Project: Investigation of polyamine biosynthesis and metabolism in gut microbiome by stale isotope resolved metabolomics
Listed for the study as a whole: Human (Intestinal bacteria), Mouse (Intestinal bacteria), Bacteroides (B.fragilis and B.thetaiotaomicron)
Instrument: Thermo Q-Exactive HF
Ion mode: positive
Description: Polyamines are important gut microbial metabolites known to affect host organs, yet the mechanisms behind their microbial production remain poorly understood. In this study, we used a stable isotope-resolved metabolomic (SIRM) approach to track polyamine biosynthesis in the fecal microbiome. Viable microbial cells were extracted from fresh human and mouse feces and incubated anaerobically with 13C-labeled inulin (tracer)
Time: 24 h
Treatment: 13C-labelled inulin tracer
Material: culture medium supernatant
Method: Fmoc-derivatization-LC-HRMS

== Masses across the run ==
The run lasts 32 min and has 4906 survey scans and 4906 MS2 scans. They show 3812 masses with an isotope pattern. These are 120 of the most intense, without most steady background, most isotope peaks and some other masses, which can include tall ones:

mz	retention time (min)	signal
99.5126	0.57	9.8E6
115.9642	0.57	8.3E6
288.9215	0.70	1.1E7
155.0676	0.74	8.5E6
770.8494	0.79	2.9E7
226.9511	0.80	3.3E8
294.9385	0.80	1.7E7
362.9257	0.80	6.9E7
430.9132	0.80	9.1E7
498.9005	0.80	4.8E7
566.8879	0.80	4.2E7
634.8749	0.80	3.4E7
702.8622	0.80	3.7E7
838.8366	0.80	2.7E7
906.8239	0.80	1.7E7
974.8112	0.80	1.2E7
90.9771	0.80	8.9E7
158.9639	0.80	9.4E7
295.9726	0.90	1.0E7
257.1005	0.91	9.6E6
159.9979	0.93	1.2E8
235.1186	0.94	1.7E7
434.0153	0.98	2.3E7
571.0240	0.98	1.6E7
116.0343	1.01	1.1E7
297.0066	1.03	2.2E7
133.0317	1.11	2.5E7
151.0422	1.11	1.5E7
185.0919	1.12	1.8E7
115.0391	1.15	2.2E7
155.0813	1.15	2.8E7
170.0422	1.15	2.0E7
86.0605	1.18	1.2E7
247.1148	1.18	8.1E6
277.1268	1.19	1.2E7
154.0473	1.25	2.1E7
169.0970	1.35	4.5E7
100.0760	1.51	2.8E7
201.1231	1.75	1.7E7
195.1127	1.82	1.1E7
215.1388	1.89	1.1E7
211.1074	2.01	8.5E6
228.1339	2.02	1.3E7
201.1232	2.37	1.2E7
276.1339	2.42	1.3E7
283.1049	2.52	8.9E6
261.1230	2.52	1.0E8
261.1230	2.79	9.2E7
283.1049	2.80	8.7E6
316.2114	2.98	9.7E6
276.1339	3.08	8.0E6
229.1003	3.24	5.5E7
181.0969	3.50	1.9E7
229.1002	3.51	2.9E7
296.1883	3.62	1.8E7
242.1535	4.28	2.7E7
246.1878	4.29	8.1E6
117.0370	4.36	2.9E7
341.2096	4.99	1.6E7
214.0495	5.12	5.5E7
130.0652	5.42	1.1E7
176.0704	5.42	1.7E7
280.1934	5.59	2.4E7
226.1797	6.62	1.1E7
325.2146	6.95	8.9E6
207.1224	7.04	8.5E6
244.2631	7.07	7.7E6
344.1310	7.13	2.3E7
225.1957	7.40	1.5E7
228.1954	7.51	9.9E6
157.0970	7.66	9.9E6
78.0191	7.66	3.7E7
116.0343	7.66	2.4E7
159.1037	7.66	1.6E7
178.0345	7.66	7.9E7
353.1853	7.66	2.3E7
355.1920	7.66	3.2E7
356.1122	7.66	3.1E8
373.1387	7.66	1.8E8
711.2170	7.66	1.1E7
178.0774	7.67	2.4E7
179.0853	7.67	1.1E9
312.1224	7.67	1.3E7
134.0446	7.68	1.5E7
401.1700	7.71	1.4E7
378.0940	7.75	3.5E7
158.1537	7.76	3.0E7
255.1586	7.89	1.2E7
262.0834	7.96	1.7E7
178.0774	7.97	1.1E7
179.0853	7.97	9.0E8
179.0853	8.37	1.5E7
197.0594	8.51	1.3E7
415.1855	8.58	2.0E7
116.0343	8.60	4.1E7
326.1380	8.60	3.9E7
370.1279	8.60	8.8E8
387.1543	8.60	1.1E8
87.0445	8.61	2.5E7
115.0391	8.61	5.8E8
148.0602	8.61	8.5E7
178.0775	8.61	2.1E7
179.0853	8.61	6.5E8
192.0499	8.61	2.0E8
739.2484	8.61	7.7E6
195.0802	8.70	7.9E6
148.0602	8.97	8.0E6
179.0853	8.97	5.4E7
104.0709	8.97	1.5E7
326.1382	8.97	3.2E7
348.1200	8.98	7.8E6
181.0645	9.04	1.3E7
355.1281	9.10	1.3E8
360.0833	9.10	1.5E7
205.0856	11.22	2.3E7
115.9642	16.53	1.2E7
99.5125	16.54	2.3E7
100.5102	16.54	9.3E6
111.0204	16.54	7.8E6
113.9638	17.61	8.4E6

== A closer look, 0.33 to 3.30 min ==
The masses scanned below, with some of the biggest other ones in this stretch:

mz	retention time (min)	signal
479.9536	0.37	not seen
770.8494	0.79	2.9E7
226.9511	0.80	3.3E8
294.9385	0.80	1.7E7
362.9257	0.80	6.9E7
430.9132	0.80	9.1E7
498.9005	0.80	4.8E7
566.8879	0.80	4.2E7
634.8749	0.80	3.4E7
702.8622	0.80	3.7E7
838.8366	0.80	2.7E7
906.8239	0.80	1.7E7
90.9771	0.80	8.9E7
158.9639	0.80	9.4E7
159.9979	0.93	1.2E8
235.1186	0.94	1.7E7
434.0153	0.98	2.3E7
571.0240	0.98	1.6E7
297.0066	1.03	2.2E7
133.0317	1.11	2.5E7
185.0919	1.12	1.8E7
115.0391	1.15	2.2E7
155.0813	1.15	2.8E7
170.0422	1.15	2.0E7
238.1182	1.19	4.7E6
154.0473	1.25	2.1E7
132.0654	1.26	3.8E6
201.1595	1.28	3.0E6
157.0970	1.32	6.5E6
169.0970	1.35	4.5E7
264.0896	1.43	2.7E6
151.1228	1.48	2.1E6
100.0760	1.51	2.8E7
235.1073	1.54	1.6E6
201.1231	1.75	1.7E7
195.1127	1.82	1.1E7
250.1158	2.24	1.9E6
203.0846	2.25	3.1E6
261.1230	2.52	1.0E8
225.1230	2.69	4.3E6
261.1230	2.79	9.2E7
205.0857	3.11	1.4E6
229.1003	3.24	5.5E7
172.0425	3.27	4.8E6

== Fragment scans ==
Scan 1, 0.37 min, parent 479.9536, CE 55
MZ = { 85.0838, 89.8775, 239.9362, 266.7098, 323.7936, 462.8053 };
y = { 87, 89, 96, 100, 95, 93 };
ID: Likely inorganic or metal-containing ion.

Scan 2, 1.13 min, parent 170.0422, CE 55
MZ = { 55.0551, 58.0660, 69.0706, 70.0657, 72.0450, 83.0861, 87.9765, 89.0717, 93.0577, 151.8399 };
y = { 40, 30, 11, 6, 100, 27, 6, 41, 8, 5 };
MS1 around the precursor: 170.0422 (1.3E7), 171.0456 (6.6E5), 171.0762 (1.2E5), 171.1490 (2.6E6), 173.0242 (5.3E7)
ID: Likely formula C5H9NO4 ([M+Na]+, ion C5H9NNaO4+). Another ion of the same compound would help confirm this.
Assigned peaks: m/z 55.0551 C4H7+; m/z 58.0660 C3H8N+; m/z 72.0450 C3H6NO+

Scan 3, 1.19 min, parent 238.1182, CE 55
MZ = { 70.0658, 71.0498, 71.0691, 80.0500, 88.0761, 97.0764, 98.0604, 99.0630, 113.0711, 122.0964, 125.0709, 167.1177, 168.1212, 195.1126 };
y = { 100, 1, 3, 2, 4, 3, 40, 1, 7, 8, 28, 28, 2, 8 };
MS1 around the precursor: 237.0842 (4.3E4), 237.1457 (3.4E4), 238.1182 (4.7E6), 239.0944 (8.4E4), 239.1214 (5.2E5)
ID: Composition C11H16N3O3+; not identified further.
Assigned peaks: m/z 70.0658 C4H8N+; m/z 98.0604 C5H8NO+; m/z 113.0711 C5H9N2O+; m/z 122.0964 C8H12N+; m/z 125.0709 C6H9N2O+; m/z 167.1177 C9H15N2O+; m/z 195.1126 C10H15N2O2+

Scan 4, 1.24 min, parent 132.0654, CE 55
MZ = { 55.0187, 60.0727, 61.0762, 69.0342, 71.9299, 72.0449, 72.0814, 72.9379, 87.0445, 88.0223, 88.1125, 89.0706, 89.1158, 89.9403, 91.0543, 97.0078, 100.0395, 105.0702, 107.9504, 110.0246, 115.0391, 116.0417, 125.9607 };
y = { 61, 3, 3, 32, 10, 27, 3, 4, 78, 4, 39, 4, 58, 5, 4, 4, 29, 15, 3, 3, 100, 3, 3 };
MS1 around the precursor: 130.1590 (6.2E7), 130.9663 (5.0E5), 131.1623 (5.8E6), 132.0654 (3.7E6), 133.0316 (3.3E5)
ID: Likely formula C5H9NO3 ([M+H]+, ion C5H10NO3+).
Assigned peaks: m/z 55.0187 C3H3O+; m/z 69.0342 C4H5O+; m/z 72.0449 C3H6NO+; m/z 87.0445 C4H7O2+; m/z 100.0395 C4H6NO2+; m/z 115.0391 C5H7O3+
Candidates for C5H9NO3 [M+H]+, with the chance of each: Methyl Succinamate, COC(=O)CCC(N)=O (46%); other (54%)

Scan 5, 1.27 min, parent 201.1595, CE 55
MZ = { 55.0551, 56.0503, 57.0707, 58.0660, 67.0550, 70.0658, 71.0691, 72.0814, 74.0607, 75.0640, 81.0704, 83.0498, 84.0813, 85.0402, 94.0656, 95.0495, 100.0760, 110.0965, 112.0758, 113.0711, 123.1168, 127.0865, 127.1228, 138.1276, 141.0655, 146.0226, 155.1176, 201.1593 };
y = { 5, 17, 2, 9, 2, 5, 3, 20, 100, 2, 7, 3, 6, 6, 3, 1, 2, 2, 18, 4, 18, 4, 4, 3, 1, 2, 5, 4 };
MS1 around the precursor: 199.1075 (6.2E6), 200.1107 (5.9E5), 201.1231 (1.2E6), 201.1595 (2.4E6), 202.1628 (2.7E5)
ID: Likely formula C10H20N2O2 ([M+H]+, ion C10H21N2O2+).
Assigned peaks: m/z 55.0551 C4H7+; m/z 56.0503 C3H6N+; m/z 58.0660 C3H8N+; m/z 70.0658 C4H8N+; m/z 72.0814 C4H10N+; m/z 74.0607 C3H8NO+; m/z 81.0704 C6H9+; m/z 84.0813 C5H10N+; m/z 85.0402 C3H5N2O+; m/z 112.0758 C6H10NO+; m/z 113.0711 C5H9N2O+; m/z 123.1168 C9H15+; m/z 155.1176 C8H15N2O+; m/z 201.1593 precursor
Candidates for C10H20N2O2 [M+H]+, with the chance of each: N-(1-hydroxy-2,2,6,6-tetramethylpiperidin-4-yl)formamide, CC1(C)CC(NC=O)CC(C)(C)N1O (46%); CC1C(=NO)CC(C)(C)N(O)C1(C)C (7%); 1-hydroxy-4-methanimidoyl-2,2,6,6-tetramethylpiperidin-4-ol, CC1(C)CC(O)(C=N)CC(C)(C)N1O (6%); other (41%)

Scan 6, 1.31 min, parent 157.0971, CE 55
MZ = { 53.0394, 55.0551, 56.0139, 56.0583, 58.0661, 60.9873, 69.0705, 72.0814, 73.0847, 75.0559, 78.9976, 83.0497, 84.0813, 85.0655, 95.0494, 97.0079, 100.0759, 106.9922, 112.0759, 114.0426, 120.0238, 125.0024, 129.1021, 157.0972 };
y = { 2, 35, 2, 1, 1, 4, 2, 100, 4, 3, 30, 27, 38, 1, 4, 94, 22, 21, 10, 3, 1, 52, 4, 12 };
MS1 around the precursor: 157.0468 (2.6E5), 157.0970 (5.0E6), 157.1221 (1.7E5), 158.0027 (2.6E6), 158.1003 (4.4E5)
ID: Likely formula C7H12N2O2 ([M+H]+, ion C7H13N2O2+).
Assigned peaks: m/z 55.0551 C4H7+; m/z 72.0814 C4H10N+; m/z 83.0497 C5H7O+; m/z 84.0813 C5H10N+; m/z 100.0759 C5H10NO+; m/z 112.0759 C6H10NO+; m/z 129.1021 C6H13N2O+; m/z 157.0972 precursor
Candidates for C7H12N2O2 [M+H]+, with the chance of each: CC(C)C1NC(=O)CNC1=O (9%); 3-propylpiperazine-2,5-dione, CCCC1NC(=O)CNC1=O (4%); other (87%)

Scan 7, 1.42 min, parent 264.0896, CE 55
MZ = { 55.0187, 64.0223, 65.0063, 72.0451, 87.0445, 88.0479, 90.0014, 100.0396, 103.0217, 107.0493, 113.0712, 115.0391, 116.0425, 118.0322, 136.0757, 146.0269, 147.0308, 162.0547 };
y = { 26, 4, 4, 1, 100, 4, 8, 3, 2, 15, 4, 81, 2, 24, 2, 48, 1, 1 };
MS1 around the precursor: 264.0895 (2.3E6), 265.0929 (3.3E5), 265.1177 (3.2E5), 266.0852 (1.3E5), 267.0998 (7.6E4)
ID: Tentative composition C10H18NO5S+.
Assigned peaks: m/z 55.0187 C3H3O+; m/z 87.0445 C4H7O2+; m/z 90.0014 C2H4NOS+; m/z 107.0493 C7H7O+; m/z 115.0391 C5H7O3+; m/z 118.0322 C4H8NOS+; m/z 146.0269 C5H8NO2S+

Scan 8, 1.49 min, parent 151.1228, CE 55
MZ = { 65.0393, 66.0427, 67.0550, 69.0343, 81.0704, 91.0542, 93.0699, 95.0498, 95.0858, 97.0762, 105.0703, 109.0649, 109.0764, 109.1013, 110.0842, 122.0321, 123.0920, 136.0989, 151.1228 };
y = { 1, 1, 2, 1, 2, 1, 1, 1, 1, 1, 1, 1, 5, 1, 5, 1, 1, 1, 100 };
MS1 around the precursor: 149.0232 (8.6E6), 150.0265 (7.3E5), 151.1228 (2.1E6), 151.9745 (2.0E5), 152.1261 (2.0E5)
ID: Composition C9H15N2+; not identified further.
Assigned peaks: m/z 65.0393 C5H5+; m/z 67.0550 C5H7+; m/z 81.0704 C6H9+; m/z 91.0542 C7H7+; m/z 93.0699 C7H9+; m/z 95.0858 C7H11+; m/z 97.0762 C5H9N2+; m/z 105.0703 C8H9+; m/z 109.0764 C6H9N2+; m/z 109.1013 C8H13+; m/z 123.0920 C7H11N2+; m/z 136.0989 C8H12N2+•; m/z 151.1228 precursor

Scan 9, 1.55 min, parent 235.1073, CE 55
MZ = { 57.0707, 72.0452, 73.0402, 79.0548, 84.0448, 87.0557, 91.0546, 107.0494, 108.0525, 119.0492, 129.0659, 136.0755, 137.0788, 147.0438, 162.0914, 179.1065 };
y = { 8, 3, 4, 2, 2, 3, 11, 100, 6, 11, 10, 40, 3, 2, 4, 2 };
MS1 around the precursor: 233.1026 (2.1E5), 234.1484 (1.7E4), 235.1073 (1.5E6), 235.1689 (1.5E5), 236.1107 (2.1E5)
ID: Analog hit: Cyclo(Tyr-Leu) | CC(C)CC1NC(=O)C(Cc2ccc(O)cc2)NC1=O | [M+H]+ | delta -42.0470 | -C3H6. (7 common, 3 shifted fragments) That gives C12H14N2O3 ([M+H]+). The formula is firmer than the structure.
Assigned peaks: m/z 72.0452 C3H6NO+; m/z 73.0402 C2H5N2O+; m/z 79.0548 C6H7+; m/z 84.0448 C4H6NO+; m/z 91.0546 C7H7+; m/z 107.0494 C7H7O+; m/z 119.0492 C8H7O+; m/z 129.0659 C5H9N2O2+; m/z 136.0755 C8H10NO+; m/z 162.0914 C10H12NO+

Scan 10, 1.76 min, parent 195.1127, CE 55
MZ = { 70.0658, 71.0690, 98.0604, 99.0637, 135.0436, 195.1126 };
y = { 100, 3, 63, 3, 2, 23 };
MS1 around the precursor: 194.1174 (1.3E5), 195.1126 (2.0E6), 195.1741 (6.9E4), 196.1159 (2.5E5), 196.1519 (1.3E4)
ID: Composition C10H15N2O2+; not identified further.
Assigned peaks: m/z 70.0658 C4H8N+; m/z 98.0604 C5H8NO+; m/z 195.1126 precursor

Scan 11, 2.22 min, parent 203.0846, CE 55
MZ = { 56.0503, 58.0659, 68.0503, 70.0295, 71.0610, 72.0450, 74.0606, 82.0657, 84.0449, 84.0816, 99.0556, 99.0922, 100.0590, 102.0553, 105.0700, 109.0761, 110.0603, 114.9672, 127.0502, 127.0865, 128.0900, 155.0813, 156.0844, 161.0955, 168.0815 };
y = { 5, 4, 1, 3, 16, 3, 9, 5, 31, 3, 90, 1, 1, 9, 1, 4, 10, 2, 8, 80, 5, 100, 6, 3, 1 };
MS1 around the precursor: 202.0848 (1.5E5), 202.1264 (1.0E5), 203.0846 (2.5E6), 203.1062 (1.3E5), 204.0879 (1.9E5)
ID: Likely formula C8H14N2O2S ([M+H]+, ion C8H15N2O2S+).
Assigned peaks: m/z 56.0503 C3H6N+; m/z 71.0610 C3H7N2+; m/z 74.0606 C3H8NO+; m/z 82.0657 C5H8N+; m/z 84.0449 C4H6NO+; m/z 99.0556 C4H7N2O+; m/z 102.0553 C4H8NO2+; m/z 110.0603 C6H8NO+; m/z 127.0502 C5H7N2O2+; m/z 127.0865 C6H11N2O+; m/z 155.0813 C7H11N2O2+
Candidates for C8H14N2O2S [M+H]+, with the chance of each: 3-methyl-6-(2-methylsulfanylethyl)piperazine-2,5-dione, CSCCC1NC(=O)C(C)NC1=O (in silico) (18%); other (82%)

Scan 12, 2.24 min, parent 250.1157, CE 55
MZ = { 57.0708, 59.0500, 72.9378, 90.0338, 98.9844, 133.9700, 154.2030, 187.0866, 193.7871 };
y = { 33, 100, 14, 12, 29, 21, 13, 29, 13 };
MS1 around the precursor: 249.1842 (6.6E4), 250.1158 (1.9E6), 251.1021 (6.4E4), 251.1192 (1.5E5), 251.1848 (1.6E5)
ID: Likely formula C10H17N3O3 ([M+Na]+, ion C10H17N3NaO3+). Another ion of the same compound would help confirm this.
Assigned peaks: m/z 57.0708 C4H9+; m/z 59.0500 C3H7O+; m/z 90.0338 C6H4N+

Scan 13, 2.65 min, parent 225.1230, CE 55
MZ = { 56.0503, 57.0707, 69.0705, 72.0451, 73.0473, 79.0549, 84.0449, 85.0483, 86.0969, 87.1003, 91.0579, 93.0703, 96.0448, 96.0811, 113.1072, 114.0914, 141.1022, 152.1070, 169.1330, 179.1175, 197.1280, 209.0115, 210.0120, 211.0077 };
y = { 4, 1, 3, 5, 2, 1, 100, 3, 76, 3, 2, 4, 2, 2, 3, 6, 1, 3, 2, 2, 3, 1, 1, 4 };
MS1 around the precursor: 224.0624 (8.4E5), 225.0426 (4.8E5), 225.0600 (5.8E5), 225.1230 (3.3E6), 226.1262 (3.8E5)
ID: Composition C11H17N2O3+; not identified further.
Assigned peaks: m/z 72.0451 C3H6NO+; m/z 84.0449 C4H6NO+; m/z 86.0969 C5H12N+; m/z 114.0914 C6H12NO+
Candidates, with the chance of each: Pyroglutamylleucine, CC(C)CC(NC(=O)C1CCC(=O)N1)C(=O)O as [M+H-H2O]+ (14%); CC(C)CC1NC(=O)C(CCC(=O)O)NC1=O as [M+H-H2O]+ (13%); CC(C)CC1NC(=O)C2CC(=O)CN2C1=O as [M+H]+ (in silico) (3%); other (70%)

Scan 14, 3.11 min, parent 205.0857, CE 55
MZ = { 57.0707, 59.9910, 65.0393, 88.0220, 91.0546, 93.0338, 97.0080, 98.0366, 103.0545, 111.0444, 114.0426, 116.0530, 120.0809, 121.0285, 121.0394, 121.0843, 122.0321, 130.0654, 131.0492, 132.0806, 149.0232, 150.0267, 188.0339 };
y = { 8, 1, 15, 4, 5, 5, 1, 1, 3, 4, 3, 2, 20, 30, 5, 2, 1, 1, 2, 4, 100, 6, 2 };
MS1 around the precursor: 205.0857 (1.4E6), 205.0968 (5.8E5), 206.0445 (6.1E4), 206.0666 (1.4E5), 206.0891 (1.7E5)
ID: Neutral formula C12H14O4 ([M+H-H2O]+); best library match Diethyl phthalate, SMILES CCOC(=O)c1ccccc1C(=O)OCC.
Assigned peaks: m/z 57.0707 C4H9+; m/z 65.0393 C5H5+; m/z 93.0338 C6H5O+; m/z 111.0444 C6H7O2+; m/z 121.0285 C7H5O2+; m/z 149.0232 C8H5O3+

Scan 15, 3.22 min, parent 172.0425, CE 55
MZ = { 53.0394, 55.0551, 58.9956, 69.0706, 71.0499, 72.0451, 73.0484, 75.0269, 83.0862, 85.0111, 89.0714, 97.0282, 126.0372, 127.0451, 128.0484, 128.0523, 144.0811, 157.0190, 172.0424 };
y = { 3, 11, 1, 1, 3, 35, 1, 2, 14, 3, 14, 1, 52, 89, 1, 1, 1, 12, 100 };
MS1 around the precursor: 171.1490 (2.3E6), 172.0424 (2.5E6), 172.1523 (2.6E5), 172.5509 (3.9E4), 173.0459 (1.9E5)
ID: Likely formula C7H9NO2S ([M+H]+, ion C7H10NO2S+).
Assigned peaks: m/z 55.0551 C4H7+; m/z 72.0451 C3H6NO+; m/z 126.0372 C6H8NS+; m/z 157.0190 C6H7NO2S+•; m/z 172.0424 precursor

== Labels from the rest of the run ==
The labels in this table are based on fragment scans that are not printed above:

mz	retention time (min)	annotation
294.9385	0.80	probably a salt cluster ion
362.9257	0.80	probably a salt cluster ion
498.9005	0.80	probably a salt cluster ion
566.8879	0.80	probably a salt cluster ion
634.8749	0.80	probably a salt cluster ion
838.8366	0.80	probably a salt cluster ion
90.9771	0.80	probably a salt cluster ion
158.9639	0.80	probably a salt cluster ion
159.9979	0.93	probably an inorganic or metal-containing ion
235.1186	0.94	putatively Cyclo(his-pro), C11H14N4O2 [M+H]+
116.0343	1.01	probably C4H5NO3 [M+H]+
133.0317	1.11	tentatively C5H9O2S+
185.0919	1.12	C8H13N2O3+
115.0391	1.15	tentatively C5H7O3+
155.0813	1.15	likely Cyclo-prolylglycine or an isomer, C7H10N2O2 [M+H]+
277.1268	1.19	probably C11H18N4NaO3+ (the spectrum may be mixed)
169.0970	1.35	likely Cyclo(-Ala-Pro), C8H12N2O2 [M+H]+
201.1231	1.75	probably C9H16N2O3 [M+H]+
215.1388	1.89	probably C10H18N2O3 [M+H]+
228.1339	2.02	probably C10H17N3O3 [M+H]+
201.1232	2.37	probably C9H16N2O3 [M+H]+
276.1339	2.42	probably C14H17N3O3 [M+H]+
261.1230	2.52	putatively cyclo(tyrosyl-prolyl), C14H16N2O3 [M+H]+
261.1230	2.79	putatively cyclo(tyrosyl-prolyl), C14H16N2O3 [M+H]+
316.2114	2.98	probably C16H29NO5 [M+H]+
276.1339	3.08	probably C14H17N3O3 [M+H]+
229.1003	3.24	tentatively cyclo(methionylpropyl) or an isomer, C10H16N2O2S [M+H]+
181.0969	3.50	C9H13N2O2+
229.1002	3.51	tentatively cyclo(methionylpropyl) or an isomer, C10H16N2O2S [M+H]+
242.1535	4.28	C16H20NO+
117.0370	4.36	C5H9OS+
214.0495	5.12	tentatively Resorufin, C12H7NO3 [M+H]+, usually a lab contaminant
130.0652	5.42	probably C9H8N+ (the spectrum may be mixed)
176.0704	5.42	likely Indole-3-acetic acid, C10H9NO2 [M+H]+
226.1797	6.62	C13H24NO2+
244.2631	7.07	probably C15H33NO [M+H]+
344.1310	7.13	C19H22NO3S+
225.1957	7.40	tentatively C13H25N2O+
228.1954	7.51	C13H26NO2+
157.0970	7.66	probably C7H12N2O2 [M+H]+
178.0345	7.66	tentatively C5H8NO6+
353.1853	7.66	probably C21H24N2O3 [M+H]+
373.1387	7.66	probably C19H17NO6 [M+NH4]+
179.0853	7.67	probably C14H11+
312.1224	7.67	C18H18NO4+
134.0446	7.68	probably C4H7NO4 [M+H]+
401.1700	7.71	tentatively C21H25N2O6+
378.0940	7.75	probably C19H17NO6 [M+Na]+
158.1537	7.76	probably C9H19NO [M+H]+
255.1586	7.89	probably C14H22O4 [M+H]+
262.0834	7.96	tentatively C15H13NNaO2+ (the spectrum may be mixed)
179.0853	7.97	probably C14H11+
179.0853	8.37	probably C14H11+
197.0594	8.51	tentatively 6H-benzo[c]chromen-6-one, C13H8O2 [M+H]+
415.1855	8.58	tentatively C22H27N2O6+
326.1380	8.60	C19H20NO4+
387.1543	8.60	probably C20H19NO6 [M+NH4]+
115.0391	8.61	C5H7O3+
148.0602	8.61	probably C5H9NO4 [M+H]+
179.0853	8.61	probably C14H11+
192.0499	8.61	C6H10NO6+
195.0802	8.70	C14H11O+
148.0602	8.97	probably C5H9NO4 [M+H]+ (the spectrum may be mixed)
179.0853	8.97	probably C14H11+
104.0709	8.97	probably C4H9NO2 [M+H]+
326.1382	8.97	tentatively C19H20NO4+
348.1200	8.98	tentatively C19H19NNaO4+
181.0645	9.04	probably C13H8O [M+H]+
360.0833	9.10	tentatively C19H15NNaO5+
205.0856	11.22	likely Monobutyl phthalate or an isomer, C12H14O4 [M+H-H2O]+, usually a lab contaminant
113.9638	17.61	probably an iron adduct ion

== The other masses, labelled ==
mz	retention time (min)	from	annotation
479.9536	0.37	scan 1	probably an inorganic or metal-containing ion (not in the survey scan, so doubtful)
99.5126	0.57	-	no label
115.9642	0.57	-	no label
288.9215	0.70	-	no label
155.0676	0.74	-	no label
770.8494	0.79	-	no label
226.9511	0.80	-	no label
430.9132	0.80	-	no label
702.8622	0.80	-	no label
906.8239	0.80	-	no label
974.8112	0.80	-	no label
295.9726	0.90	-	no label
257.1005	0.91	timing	probably [M+Na]+ of the molecule that gives 235.1186 (putatively Cyclo(his-pro))
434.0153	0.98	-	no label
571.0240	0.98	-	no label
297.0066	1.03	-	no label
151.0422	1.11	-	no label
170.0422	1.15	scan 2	probably C5H9NO4 [M+Na]+
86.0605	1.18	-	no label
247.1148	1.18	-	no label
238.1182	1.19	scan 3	C11H16N3O3+
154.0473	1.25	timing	probably [M+Na]+ of the molecule that gives 132.0654 (C5H9NO3)
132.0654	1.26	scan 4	probably C5H9NO3 [M+H]+
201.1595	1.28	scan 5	probably C10H20N2O2 [M+H]+
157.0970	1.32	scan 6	probably C7H12N2O2 [M+H]+
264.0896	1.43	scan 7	tentatively C10H18NO5S+
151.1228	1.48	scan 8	C9H15N2+
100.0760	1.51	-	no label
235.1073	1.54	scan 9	probably C12H14N2O3 [M+H]+
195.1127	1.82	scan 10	C10H15N2O2+
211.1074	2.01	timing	probably [M+H-NH3]+ of the molecule that gives 228.1339 (C10H17N3O3)
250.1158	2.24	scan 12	probably C10H17N3O3 [M+Na]+
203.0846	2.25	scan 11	probably C8H14N2O2S [M+H]+
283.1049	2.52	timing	probably [M+Na]+ of the molecule that gives 261.1230 (putatively cyclo(tyrosyl-prolyl))
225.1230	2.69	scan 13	C11H17N2O3+
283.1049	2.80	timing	probably [M+Na]+ of the molecule that gives 261.1230 (putatively cyclo(tyrosyl-prolyl))
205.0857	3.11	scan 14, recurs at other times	putatively Diethyl phthalate, C12H14O4 [M+H-H2O]+, usually a lab contaminant (perhaps background, or a peak's tail)
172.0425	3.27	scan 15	probably C7H9NO2S [M+H]+
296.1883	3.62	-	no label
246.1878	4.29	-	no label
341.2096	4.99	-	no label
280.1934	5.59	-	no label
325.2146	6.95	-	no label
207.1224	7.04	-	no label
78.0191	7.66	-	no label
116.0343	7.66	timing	probably [M+H-H2O]+ of the molecule that gives 134.0446 (C4H7NO4)
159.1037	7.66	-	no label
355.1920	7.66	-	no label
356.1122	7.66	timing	probably [M+H]+ of the molecule that gives 373.1387 (C19H17NO6)
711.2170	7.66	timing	probably [2M+H]+ of the molecule that gives 373.1387 (C19H17NO6)
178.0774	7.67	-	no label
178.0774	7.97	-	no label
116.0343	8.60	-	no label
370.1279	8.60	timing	probably [M+H]+ of the molecule that gives 387.1543 (C20H19NO6)
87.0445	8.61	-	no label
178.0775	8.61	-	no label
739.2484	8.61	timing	probably [2M+H]+ of the molecule that gives 387.1543 (C20H19NO6)
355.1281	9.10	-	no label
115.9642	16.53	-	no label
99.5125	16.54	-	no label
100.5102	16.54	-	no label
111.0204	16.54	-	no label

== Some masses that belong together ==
- At 0.94 min, 2 masses probably come from one molecule, putatively Cyclo(his-pro) (C11H14N4O2): 235.1186 [M+H]+ and 257.1005 [M+Na]+.
- At 1.26 min, 2 masses probably come from one molecule, C5H9NO3: 132.0654 [M+H]+ and 154.0473 [M+Na]+.
- At 2.02 min, 2 masses probably come from one molecule, C10H17N3O3: 228.1339 [M+H]+ and 211.1074 [M+H-NH3]+.
- At 2.52 min, 2 masses probably come from one molecule, putatively cyclo(tyrosyl-prolyl) (C14H16N2O3): 261.1230 [M+H]+ and 283.1049 [M+Na]+.
- At 2.79 min, 2 masses probably come from one molecule, putatively cyclo(tyrosyl-prolyl) (C14H16N2O3): 261.1230 [M+H]+ and 283.1049 [M+Na]+.
- At 7.66 min, 3 masses probably come from one molecule, C19H17NO6: 373.1387 [M+NH4]+, 356.1122 [M+H]+ and 711.2170 [2M+H]+.
- At 7.68 min, 2 masses probably come from one molecule, C4H7NO4: 134.0446 [M+H]+ and 116.0343 [M+H-H2O]+.
- At 8.60 min, 3 masses probably come from one molecule, C20H19NO6: 387.1543 [M+NH4]+, 370.1279 [M+H]+ and 739.2484 [2M+H]+.